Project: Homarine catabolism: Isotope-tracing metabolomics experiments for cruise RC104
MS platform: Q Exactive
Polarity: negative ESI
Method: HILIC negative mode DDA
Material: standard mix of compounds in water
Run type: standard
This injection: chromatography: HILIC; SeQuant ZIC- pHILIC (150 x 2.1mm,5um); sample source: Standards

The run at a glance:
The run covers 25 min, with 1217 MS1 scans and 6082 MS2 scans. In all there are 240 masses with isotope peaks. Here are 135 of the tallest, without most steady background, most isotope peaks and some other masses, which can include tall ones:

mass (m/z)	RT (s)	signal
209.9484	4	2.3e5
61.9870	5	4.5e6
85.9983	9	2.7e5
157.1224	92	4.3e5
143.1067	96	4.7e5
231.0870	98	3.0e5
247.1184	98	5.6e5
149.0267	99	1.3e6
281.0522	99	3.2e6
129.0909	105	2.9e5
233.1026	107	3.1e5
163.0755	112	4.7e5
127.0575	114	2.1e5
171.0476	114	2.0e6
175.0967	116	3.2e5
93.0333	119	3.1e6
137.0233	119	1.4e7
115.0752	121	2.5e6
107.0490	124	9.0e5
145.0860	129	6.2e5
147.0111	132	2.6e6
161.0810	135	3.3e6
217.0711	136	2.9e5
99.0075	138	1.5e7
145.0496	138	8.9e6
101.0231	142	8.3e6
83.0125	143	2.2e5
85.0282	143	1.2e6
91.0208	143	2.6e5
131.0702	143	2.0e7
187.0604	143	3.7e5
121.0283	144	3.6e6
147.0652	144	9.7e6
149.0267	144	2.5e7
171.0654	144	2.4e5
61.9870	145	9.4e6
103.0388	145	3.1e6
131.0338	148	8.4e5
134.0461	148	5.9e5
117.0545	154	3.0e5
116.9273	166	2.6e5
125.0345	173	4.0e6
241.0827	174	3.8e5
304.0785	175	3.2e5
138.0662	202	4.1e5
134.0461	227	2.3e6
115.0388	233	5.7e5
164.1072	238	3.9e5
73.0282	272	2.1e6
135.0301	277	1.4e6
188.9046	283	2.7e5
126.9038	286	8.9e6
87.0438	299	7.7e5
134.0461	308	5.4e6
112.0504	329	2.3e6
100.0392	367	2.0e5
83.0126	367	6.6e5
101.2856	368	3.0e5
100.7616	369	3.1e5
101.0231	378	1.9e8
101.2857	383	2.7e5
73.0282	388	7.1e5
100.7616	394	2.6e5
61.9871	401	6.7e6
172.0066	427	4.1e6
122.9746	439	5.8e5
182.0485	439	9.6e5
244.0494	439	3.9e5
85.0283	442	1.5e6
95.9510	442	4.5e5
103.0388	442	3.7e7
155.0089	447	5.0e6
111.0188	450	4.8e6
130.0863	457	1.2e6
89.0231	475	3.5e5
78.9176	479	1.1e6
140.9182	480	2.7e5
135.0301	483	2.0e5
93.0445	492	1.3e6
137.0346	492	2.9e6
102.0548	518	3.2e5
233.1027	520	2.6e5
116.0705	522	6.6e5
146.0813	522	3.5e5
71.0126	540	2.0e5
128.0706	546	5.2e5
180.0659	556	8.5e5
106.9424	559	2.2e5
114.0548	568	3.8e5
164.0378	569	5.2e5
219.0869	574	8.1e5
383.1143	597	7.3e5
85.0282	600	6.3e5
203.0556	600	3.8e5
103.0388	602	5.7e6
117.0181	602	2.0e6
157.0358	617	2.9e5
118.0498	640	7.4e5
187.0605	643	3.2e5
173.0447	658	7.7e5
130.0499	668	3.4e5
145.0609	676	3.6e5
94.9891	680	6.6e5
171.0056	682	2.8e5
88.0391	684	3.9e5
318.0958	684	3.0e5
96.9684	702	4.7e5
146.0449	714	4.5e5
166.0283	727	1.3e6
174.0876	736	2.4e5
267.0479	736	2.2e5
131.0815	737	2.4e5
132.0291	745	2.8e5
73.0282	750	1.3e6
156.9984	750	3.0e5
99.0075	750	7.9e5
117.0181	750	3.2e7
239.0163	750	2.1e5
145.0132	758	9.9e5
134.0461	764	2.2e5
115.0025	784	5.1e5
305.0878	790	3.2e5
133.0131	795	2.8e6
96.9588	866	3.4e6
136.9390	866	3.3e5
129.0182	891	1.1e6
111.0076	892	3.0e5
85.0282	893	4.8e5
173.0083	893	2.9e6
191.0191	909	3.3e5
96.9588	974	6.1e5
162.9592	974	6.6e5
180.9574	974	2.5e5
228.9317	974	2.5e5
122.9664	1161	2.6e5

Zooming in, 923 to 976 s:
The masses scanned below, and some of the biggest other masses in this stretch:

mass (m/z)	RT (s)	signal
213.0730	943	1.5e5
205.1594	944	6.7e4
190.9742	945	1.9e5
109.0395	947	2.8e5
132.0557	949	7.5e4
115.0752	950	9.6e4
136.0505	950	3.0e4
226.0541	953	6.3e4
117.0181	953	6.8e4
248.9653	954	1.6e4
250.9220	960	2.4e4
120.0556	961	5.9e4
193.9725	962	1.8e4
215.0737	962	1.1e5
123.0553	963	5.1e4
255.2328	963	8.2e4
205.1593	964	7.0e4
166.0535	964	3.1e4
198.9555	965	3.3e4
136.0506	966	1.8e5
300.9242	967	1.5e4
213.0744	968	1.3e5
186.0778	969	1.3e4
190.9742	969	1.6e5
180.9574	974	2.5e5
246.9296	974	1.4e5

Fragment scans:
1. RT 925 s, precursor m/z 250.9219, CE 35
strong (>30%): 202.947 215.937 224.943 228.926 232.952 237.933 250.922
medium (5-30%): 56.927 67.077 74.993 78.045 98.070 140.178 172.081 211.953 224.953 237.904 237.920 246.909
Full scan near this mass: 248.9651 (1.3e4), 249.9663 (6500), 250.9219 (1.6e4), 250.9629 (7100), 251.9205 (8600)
Reads as inorganic or metal-containing ion. (p = 0.80)

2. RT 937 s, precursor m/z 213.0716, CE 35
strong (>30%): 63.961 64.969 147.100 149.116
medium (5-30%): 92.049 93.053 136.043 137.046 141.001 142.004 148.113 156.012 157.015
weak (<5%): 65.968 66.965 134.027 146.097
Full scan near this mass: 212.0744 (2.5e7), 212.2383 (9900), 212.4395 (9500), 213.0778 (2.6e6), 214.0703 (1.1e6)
Unassigned. The spectrum may be mixed.

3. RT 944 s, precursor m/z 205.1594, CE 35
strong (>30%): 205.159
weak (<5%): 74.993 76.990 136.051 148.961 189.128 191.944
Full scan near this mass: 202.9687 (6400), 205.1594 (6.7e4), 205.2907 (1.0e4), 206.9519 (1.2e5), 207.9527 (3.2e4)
Tentative composition C14H21O-. This scan alone may not settle the call.

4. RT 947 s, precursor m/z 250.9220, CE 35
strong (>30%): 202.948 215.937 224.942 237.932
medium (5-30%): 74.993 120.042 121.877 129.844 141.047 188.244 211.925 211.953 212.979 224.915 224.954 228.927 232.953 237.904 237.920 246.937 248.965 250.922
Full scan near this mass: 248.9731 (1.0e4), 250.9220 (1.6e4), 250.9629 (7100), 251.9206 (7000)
Reads as inorganic or metal-containing ion. (p = 0.80)

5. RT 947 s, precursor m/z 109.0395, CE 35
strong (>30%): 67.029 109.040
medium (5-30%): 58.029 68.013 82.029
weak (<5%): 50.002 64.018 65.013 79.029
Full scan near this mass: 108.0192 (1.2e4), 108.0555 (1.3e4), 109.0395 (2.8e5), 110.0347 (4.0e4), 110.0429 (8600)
Precursor loses HCN to 82.029, C2H2O to 67.029. Fragments with one fitting formula: 68.013 C3H2NO-, 67.029 C3H3N2-.

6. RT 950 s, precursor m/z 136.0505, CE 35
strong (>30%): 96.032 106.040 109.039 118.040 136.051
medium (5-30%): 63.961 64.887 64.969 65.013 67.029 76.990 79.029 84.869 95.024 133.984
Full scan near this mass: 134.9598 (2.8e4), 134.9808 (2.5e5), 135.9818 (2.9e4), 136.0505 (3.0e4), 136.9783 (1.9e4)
Tentative composition C6H6N3O-. This scan alone may not settle the call. (p = 0.81).
Peak formulas, by exact mass:
136.051: precursor
118.040: C6H4N3-
109.039: C5H5N2O-
106.040: C5H4N3-
95.024: C4H3N2O-
79.029: C4H3N2-
67.029: C3H3N2-
65.013: C3HN2-

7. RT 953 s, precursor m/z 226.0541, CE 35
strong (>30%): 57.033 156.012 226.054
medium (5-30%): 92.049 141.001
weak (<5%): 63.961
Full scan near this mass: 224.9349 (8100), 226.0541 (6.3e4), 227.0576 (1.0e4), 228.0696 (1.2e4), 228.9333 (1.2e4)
[M-H]- of C10H13NO3S; best candidate, uncertain: N-(3-oxobutyl)benzenesulfonamide, CC(=O)CCNS(=O)(=O)c1ccccc1. (p = 0.54). Likely class: Benzene and substituted derivatives.
Ranked candidates for C10H13NO3S [M-H]-:
0.54 N-(3-oxobutyl)benzenesulfonamide, CC(=O)CCNS(=O)(=O)c1ccccc1
0.03 CC(C=O)CNS(=O)(=O)c1ccccc1 (in silico)
0.43 other
Peak formulas, by exact mass:
226.054: precursor
156.012: C6H6NO2S-
141.001: C6H5O2S-
92.049: C6H6N-
57.033: C3H5O-

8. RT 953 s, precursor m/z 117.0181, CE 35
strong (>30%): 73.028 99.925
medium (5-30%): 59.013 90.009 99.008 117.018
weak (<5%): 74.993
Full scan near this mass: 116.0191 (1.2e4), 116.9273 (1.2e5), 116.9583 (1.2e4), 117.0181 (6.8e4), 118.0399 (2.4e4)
Precursor loses CO2 to 73.028. Fragments with one fitting formula: 99.008 C4H3O3-, 73.028 C3H5O2-, 59.013 C2H3O2-. The spectrum may be mixed.

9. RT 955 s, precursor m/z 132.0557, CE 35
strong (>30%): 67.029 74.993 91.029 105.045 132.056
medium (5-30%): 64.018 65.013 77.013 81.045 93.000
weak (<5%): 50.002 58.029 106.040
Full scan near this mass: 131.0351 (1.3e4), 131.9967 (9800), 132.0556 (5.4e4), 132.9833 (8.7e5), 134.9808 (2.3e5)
Precursor loses HCN to 105.045.

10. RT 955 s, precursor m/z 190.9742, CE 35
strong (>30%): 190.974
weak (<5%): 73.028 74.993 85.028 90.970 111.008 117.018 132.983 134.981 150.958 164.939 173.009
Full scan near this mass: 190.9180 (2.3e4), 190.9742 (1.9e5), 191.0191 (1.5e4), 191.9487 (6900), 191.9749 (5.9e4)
Precursor loses HPO3 to 111.008. Fragments with one fitting formula: 111.008 C5H3O3-.

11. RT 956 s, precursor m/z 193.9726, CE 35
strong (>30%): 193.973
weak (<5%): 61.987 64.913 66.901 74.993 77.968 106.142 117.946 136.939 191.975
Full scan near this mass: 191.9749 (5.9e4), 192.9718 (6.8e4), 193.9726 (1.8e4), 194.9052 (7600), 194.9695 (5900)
Reads as inorganic or metal-containing ion. (p = 0.65)

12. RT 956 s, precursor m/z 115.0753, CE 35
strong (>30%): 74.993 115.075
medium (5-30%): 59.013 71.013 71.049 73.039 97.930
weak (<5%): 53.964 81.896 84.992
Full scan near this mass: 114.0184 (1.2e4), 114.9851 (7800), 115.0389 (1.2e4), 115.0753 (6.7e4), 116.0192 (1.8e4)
Precursor loses C4H8 to 59.013. Fragments with one fitting formula: 73.039 C2H5N2O-, 71.013 C3H3O2-, 59.013 C2H3O2-.

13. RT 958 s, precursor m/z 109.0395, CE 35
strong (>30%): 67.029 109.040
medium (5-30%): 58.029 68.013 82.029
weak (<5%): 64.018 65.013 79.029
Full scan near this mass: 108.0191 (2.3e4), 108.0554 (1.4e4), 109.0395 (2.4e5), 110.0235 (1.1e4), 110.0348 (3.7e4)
Precursor loses HCN to 82.029, C2H2O to 67.029. Fragments with one fitting formula: 68.013 C3H2NO-, 67.029 C3H3N2-.

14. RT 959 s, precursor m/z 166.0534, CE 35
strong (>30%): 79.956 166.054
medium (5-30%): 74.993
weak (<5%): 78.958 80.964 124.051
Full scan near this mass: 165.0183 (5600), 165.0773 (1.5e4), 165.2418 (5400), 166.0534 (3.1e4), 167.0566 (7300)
Not annotated.

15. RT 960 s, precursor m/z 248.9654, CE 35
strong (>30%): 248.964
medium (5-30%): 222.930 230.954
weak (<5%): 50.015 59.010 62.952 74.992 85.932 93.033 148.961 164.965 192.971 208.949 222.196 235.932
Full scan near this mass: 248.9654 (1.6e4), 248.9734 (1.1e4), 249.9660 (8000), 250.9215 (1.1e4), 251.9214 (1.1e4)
Reads as inorganic or metal-containing ion. (p = 0.80)

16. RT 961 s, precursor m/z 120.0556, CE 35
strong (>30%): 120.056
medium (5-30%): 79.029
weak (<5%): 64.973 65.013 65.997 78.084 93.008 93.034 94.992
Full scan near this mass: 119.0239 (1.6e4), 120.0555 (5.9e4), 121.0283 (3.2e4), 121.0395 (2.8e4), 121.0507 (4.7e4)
Ion C6H6N3-, likely [M-H]- of C6H7N3; structure open. This scan alone may not settle the call. (p = 0.82).
Peak formulas, by exact mass:
120.056: precursor
79.029: C4H3N2-
65.013: C3HN2-

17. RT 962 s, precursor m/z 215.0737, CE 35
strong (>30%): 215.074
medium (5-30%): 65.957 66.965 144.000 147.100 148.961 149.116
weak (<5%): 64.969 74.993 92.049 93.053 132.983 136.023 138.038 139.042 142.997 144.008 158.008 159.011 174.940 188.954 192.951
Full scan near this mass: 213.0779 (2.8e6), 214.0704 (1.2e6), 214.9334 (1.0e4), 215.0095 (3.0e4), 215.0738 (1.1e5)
Precursor loses C4H8 to 159.011.

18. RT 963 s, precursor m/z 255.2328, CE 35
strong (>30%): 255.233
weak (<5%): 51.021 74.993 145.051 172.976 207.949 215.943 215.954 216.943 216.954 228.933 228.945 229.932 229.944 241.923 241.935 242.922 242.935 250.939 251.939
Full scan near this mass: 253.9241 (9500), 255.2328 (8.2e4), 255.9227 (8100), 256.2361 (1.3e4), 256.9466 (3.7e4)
The ion is C16H31O2-.

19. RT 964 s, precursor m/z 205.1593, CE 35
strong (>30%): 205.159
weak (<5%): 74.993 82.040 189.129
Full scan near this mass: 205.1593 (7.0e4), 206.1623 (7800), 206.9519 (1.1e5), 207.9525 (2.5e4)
Tentative composition C14H21O-. This scan alone may not settle the call.

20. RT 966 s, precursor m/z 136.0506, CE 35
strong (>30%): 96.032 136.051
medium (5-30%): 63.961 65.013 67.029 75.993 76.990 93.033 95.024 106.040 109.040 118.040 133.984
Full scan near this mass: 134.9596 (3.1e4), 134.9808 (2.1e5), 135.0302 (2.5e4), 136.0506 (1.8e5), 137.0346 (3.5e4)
Tentative composition C6H6N3O-. This scan alone may not settle the call. (p = 0.87).
Peak formulas, by exact mass:
136.051: precursor
118.040: C6H4N3-
109.040: C5H5N2O-
106.040: C5H4N3-
95.024: C4H3N2O-
67.029: C3H3N2-
65.013: C3HN2-

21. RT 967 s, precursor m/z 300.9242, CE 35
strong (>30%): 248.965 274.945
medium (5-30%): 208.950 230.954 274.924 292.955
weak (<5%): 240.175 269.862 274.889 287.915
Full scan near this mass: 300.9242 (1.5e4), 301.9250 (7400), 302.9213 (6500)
Reads as inorganic or metal-containing ion. (p = 0.80)

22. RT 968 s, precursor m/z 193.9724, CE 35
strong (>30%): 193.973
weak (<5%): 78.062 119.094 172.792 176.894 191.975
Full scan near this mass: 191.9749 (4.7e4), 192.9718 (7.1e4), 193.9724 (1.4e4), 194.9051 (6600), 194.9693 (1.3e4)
Reads as inorganic or metal-containing ion. (p = 0.65)

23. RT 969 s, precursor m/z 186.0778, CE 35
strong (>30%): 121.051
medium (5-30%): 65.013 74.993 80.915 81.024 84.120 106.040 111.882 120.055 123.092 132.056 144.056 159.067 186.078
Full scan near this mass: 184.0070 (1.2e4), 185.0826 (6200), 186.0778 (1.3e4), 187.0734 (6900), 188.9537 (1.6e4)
Ion C9H8N5-, likely [M-H]- of C9H9N5; structure open. (p = 0.92).
Peak formulas, by exact mass:
186.078: precursor
159.067: C8H7N4-
144.056: C8H6N3-
132.056: C7H6N3-
121.051: C5H5N4-
120.055: C6H6N3-
106.040: C5H4N3-
65.013: C3HN2-

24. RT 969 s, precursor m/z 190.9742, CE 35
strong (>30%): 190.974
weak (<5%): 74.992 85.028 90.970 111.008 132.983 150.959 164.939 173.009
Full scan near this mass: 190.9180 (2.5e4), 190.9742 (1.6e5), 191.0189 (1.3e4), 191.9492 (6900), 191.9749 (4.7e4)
Precursor loses HPO3 to 111.008. Fragments with one fitting formula: 111.008 C5H3O3-.

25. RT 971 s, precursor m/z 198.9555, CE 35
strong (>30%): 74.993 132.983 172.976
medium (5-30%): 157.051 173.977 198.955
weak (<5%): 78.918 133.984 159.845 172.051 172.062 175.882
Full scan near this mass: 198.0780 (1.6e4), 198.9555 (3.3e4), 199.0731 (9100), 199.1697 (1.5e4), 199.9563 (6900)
Reads as inorganic or metal-containing ion. (p = 0.80)

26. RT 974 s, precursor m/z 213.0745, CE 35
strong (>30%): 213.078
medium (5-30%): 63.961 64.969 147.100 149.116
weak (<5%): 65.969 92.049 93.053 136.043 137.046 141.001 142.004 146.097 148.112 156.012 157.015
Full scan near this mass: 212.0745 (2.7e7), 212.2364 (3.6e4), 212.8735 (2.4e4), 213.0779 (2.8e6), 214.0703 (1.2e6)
Fragments with one fitting formula: 92.049 C6H6N-. The spectrum may be mixed.

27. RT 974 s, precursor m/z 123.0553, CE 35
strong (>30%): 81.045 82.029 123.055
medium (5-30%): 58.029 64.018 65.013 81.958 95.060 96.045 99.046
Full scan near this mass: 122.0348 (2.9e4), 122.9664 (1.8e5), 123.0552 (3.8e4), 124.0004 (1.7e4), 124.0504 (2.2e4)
Formula candidates: C6H7N2O-, score 0.84. The first would be C6H8N2O as [M-H]-. Assuming C6H7N2O-: fragment formulas: 96.045 C5H6NO-, 95.060 C5H7N2-, 82.029 C4H4NO-, 81.045 C4H5N2-, 65.013 C3HN2-, 64.018 C4H2N-, 58.029 C2H4NO-. Precursor loses C2H2O to 81.045. The spectrum may be mixed.

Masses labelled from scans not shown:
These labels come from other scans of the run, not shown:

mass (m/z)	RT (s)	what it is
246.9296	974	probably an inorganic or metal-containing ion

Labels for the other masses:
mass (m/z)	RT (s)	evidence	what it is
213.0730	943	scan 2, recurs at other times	unknown (perhaps background, or a peak's tail)
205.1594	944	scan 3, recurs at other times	tentatively C14H21O- (perhaps background, or a peak's tail)
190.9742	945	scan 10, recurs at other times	unknown (perhaps background, or a peak's tail)
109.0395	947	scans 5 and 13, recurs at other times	unknown (perhaps background, or a peak's tail)
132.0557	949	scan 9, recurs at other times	unknown (perhaps background, or a peak's tail)
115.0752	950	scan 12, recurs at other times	unknown (perhaps background, or a peak's tail)
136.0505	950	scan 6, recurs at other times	tentatively C6H6N3O- (perhaps background, or a peak's tail)
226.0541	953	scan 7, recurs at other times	tentatively N-(3-oxobutyl)benzenesulfonamide, C10H13NO3S [M-H]- (perhaps background, or a peak's tail)
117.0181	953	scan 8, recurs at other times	unknown (perhaps background, or a peak's tail)
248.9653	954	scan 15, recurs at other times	probably an inorganic or metal-containing ion (perhaps background, or a peak's tail)
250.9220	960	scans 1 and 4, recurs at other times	probably an inorganic or metal-containing ion (perhaps background, or a peak's tail)
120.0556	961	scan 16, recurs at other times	probably C6H7N3 [M-H]- (perhaps background, or a peak's tail)
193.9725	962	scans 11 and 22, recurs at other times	probably an inorganic or metal-containing ion (perhaps background, or a peak's tail)
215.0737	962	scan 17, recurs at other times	unknown (perhaps background, or a peak's tail)
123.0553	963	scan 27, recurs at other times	unknown (perhaps background, or a peak's tail)
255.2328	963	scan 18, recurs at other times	probably C16H31O2- (perhaps background, or a peak's tail)
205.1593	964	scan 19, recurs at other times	tentatively C14H21O- (perhaps background, or a peak's tail)
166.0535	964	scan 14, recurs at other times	unknown (perhaps background, or a peak's tail)
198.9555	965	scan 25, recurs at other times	probably an inorganic or metal-containing ion (perhaps background, or a peak's tail)
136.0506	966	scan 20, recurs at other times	tentatively C6H6N3O- (perhaps background, or a peak's tail)
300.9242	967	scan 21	probably an inorganic or metal-containing ion
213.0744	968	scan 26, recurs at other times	unknown (perhaps background, or a peak's tail)
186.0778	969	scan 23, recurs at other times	probably C9H9N5 [M-H]- (perhaps background, or a peak's tail)
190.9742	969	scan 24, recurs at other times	unknown (perhaps background, or a peak's tail)
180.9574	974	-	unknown